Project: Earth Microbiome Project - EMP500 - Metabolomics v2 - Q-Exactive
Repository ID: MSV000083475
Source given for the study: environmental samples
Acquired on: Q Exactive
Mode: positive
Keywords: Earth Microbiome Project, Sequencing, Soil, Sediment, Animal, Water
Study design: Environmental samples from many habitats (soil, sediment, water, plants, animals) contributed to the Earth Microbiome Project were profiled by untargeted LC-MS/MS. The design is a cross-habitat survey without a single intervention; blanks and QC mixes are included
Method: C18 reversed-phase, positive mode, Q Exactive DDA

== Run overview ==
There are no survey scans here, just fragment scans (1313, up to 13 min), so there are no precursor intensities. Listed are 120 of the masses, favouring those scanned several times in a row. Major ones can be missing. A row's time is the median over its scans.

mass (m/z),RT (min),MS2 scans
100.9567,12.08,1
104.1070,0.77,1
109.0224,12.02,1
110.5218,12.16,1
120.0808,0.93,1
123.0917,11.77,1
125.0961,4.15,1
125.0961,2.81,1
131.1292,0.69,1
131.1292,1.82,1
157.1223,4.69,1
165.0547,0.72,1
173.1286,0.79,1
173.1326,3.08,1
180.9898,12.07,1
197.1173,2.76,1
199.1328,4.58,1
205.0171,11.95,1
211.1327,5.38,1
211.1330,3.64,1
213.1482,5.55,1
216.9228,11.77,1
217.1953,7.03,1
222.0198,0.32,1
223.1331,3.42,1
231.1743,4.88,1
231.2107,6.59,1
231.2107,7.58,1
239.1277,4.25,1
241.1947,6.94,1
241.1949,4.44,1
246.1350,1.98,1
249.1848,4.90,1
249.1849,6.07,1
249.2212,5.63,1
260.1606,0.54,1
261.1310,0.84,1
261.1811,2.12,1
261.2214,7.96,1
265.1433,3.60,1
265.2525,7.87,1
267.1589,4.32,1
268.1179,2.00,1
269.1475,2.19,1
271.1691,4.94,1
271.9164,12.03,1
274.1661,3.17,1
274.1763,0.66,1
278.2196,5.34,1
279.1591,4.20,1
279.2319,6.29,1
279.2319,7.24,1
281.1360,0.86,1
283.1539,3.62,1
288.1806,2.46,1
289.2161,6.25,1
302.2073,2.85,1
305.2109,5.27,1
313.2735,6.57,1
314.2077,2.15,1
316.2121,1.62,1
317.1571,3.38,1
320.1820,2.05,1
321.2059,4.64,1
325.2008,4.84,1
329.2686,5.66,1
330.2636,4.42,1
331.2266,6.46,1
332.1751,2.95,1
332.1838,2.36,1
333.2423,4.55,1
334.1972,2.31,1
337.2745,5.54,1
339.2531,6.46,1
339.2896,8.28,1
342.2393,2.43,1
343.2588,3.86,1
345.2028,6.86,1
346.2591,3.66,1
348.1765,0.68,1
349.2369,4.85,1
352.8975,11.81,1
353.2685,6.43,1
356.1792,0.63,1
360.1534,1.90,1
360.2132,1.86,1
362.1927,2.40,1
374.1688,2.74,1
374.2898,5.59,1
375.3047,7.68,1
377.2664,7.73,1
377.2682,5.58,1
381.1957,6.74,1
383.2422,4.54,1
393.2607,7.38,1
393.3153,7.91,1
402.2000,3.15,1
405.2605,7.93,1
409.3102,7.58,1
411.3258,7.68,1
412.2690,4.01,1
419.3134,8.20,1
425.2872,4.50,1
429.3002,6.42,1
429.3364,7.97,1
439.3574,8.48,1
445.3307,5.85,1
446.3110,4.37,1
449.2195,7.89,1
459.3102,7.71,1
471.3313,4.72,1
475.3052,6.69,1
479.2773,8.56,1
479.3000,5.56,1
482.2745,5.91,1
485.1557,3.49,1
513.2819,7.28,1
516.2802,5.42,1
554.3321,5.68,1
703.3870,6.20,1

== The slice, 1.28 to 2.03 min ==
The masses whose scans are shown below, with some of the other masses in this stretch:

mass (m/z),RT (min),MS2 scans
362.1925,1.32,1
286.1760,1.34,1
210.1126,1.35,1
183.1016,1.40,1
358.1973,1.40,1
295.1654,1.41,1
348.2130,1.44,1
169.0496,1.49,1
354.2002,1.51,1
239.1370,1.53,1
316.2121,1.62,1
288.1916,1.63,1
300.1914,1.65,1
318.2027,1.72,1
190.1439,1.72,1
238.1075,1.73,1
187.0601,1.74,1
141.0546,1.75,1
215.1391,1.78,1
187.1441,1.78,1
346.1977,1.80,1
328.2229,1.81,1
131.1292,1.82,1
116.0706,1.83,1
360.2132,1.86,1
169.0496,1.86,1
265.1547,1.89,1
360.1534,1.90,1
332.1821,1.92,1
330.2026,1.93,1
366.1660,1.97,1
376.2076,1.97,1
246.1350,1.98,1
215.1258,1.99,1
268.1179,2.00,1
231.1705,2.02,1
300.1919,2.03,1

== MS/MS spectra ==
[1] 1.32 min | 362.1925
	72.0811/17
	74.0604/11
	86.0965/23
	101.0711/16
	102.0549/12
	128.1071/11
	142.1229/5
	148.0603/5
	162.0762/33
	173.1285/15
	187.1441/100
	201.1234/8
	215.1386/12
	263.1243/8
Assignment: Ion C15H28N3O7+, likely [M+H]+ of C15H27N3O7; structure open.
Fragment ions:
  263.1243 C10H19N2O6+
  215.1386 C10H19N2O3+
  201.1234 C9H17N2O3+
  187.1441 C9H19N2O2+
  173.1285 C8H17N2O2+
  162.0762 C6H12NO4+
  148.0603 C5H10NO4+
  142.1229 C8H16NO+
  128.1071 C7H14NO+
  102.0549 C4H8NO2+
  101.0711 C4H9N2O+
  86.0965 C5H12N+
  74.0604 C3H8NO+
  72.0811 C4H10N+

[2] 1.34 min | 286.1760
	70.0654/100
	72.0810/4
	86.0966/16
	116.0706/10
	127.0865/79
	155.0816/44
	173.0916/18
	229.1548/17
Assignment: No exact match. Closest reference: diprotin A, CCC(C)C(N)C(=O)N1CCCC1C(=O)NC(C(=O)O)C(C)CC ([M+H]+ 342.2387), shifted by -56.0626 (-C4H8). Ion C13H24N3O4+, neutral C13H23N3O4. The formula is firmer than the structure.
Fragment ions:
  229.1548 C11H21N2O3+
  173.0916 C7H13N2O3+
  155.0816 C7H11N2O2+
  127.0865 C6H11N2O+
  116.0706 C5H10NO2+
  86.0966 C5H12N+
  72.0810 C4H10N+
  70.0654 C4H8N+

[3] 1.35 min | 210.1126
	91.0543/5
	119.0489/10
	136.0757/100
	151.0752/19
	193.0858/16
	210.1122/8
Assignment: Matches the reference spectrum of Tyrosine ethyl ester. Formula C11H15NO3, ion [M+H]+, structure CCOC(=O)C(N)Cc1ccc(O)cc1.
Fragment ions:
  210.1122 C11H16NO3+ (precursor)
  193.0858 C11H13O3+
  151.0752 C9H11O2+
  136.0757 C8H10NO+ tyrosine immonium
  119.0489 C8H7O+
  91.0543 C7H7+ benzyl/tropylium

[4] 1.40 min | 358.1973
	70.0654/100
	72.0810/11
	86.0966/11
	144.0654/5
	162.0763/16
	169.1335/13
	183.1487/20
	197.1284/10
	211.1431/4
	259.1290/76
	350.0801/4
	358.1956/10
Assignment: Ion C16H28N3O6+, likely [M+H]+ of C16H27N3O6; structure open.
Fragment ions:
  358.1956 C16H28N3O6+ (precursor)
  259.1290 C11H19N2O5+
  211.1431 C11H19N2O2+
  197.1284 C10H17N2O2+
  183.1487 C10H19N2O+
  169.1335 C9H17N2O+
  162.0763 C6H12NO4+
  144.0654 C6H10NO3+
  86.0966 C5H12N+
  72.0810 C4H10N+
  70.0654 C4H8N+

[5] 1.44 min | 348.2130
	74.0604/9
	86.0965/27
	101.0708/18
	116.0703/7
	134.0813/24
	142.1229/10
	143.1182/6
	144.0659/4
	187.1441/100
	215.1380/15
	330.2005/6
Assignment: Ion C15H30N3O6+, likely [M+H]+ of C15H29N3O6; structure open.
Fragment ions:
  215.1380 C10H19N2O3+
  187.1441 C9H19N2O2+
  144.0659 C6H10NO3+
  143.1182 C7H15N2O+
  142.1229 C8H16NO+
  134.0813 C5H12NO3+
  116.0703 C5H10NO2+
  101.0708 C4H9N2O+
  86.0965 C5H12N+
  74.0604 C3H8NO+

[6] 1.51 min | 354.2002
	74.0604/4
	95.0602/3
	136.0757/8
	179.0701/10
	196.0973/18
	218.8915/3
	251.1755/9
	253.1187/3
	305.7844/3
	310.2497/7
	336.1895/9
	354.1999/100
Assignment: Neutral losses: H2O to 336.1895. Low-mass fragments fit 136.0757 C8H10NO+, 95.0602 C5H7N2+, 74.0604 C3H8NO+. Tentative formulas, best first: C15H29N3NaO5+, score 0.21.

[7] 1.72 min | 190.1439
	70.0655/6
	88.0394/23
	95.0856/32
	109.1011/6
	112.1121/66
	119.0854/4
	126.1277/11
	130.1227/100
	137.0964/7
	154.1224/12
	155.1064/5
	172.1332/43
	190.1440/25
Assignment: Ion C9H20NO3+, likely [M+H]+ of C9H19NO3; structure open. Likely class: Carboxylic acids and derivatives.
Ranked candidates for C9H19NO3 [M+H]+:
  CCCCCC(O)C(N)CC(=O)O (in silico) (0.19)
  CCCCC(O)CC(N)CC(=O)O (in silico) (0.03)
  not listed (0.78)
Fragment ions:
  190.1440 C9H20NO3+ (precursor)
  172.1332 C9H18NO2+
  155.1064 C9H15O2+
  154.1224 C9H16NO+
  137.0964 C9H13O+
  130.1227 C7H16NO+
  126.1277 C8H16N+
  119.0854 C9H11+
  112.1121 C7H14N+
  109.1011 C8H13+
  95.0856 C7H11+
  88.0394 C3H6NO2+
  70.0655 C4H8N+

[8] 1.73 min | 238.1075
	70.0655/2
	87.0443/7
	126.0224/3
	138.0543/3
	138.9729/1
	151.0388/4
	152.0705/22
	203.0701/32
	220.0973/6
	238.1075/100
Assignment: Ion formula C12H16NO4+; adduct and structure open.
Fragment ions:
  238.1075 C12H16NO4+ (precursor)
  220.0973 C12H14NO3+
  203.0701 C12H11O3+
  152.0705 C8H10NO2+
  151.0388 C8H7O3+
  138.0543 C7H8NO2+
  87.0443 C4H7O2+
  70.0655 C4H8N+

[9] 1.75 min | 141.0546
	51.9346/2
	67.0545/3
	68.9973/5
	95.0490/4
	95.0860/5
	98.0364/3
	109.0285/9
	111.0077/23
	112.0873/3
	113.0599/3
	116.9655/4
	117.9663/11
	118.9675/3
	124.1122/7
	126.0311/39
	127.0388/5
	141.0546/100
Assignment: Ion formula C7H9O3+; adduct and structure open. Possibly formed in the source.
Fragment ions:
  141.0546 C7H9O3+ (precursor)
  127.0388 C6H7O3+
  126.0311 C6H6O3+•
  113.0599 C6H9O2+
  111.0077 C5H3O3+
  109.0285 C6H5O2+
  95.0490 C6H7O+
  68.9973 C3HO2+
  67.0545 C5H7+

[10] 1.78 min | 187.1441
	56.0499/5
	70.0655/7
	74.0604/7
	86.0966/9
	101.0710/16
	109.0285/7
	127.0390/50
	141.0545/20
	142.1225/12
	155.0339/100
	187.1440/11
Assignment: Ion formula C9H19N2O2+; adduct and structure open. Possibly formed in the source. Much of the strong signal is not assigned to this ion.

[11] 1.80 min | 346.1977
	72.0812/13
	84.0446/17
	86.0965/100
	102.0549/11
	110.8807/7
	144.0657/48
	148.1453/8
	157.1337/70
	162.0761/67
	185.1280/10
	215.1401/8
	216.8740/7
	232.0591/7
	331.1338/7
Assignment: Ion C15H28N3O6+, likely [M+H]+ of C15H27N3O6; structure open.
Fragment ions:
  185.1280 C9H17N2O2+
  162.0761 C6H12NO4+
  157.1337 C8H17N2O+
  148.1453 C6H18N3O+
  144.0657 C6H10NO3+
  102.0549 C4H8NO2+
  86.0965 C5H12N+
  84.0446 C4H6NO+
  72.0812 C4H10N+

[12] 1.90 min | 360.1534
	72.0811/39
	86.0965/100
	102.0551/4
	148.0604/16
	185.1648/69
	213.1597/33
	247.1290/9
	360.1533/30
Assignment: Tentative formulas, best first: C16H21F3N3O3+, score 0.89. If right, neutral C16H20F3N3O3, [M+H]+. Under C16H21F3N3O3+: assigned ions: 213.1597 C11H21N2O2+, 185.1648 C10H21N2O+, 102.0551 C4H8NO2+, 86.0965 C5H12N+, 72.0811 C4H10N+.

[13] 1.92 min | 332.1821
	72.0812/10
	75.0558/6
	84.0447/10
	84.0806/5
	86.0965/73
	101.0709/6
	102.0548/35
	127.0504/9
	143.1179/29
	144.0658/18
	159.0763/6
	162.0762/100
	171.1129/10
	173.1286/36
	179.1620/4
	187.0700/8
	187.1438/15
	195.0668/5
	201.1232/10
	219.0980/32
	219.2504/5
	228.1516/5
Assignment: Ion C14H26N3O6+, likely [M+H]+ of C14H25N3O6; structure open.
Fragment ions:
  219.0980 C8H15N2O5+
  201.1232 C9H17N2O3+
  187.1438 C9H19N2O2+
  173.1286 C8H17N2O2+
  171.1129 C8H15N2O2+
  162.0762 C6H12NO4+
  159.0763 C6H11N2O3+
  144.0658 C6H10NO3+
  143.1179 C7H15N2O+
  127.0504 C5H7N2O2+
  102.0548 C4H8NO2+
  101.0709 C4H9N2O+
  86.0965 C5H12N+
  84.0806 C5H10N+
  84.0447 C4H6NO+
  75.0558 C2H7N2O+
  72.0812 C4H10N+

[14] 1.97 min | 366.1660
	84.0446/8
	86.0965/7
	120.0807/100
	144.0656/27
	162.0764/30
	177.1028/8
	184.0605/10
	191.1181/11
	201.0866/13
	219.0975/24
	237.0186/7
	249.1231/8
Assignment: Ion C17H24N3O6+, likely [M+H]+ of C17H23N3O6; structure open. Likely class: Polypeptides.
Fragment ions:
  249.1231 C13H17N2O3+
  219.0975 C8H15N2O5+
  201.0866 C8H13N2O4+
  191.1181 C11H15N2O+
  184.0605 C8H10NO4+
  177.1028 C10H13N2O+
  162.0764 C6H12NO4+
  144.0656 C6H10NO3+
  120.0807 C8H10N+
  86.0965 C5H12N+
  84.0446 C4H6NO+

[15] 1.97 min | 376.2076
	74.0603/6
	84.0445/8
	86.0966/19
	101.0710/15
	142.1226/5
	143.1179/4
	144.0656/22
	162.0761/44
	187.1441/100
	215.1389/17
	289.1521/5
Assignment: Ion C16H30N3O7+, likely [M+H]+ of C16H29N3O7; structure open.
Fragment ions:
  215.1389 C10H19N2O3+
  187.1441 C9H19N2O2+
  162.0761 C6H12NO4+
  144.0656 C6H10NO3+
  143.1179 C7H15N2O+
  142.1226 C8H16NO+
  101.0710 C4H9N2O+
  86.0966 C5H12N+
  84.0445 C4H6NO+
  74.0603 C3H8NO+

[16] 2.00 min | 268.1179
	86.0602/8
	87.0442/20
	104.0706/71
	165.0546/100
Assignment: Ion formula C13H18NO5+; adduct and structure open.
Fragment ions:
  165.0546 C9H9O3+
  104.0706 C4H10NO2+
  87.0442 C4H7O2+
  86.0602 C4H8NO+

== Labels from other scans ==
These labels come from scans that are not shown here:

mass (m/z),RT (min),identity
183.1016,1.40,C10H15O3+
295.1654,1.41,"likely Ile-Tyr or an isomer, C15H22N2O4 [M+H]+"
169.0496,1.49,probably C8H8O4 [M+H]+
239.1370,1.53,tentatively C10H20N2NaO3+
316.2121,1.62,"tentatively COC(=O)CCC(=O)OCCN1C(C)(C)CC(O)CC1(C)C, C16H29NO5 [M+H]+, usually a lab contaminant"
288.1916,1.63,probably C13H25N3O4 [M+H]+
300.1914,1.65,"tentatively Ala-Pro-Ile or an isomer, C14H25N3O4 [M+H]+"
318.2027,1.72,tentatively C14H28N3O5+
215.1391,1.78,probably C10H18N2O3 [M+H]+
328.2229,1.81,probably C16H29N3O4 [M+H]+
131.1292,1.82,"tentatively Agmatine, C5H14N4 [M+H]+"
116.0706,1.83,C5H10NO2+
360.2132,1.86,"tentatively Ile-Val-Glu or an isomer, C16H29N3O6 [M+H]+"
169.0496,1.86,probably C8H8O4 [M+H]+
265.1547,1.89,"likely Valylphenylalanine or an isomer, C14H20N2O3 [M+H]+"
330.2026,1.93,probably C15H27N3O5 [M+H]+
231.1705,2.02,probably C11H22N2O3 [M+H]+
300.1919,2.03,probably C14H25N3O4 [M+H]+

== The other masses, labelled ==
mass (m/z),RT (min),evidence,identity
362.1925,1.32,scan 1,probably C15H27N3O7 [M+H]+
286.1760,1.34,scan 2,probably C13H23N3O4 [M+H]+
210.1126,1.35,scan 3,"putatively Tyrosine ethyl ester, C11H15NO3 [M+H]+"
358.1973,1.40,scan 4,probably C16H27N3O6 [M+H]+
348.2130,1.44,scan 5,probably C15H29N3O6 [M+H]+
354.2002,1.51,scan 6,unknown
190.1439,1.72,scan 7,probably C9H19NO3 [M+H]+
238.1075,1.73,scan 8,C12H16NO4+
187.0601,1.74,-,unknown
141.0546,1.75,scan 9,C7H9O3+
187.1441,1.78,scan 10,probably C9H19N2O2+ (the spectrum may be mixed)
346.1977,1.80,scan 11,probably C15H27N3O6 [M+H]+
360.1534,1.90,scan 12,unknown
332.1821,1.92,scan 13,probably C14H25N3O6 [M+H]+
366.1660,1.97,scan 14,probably C17H23N3O6 [M+H]+
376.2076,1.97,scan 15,probably C16H29N3O7 [M+H]+
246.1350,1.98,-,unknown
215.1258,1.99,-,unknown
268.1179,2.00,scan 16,C13H18NO5+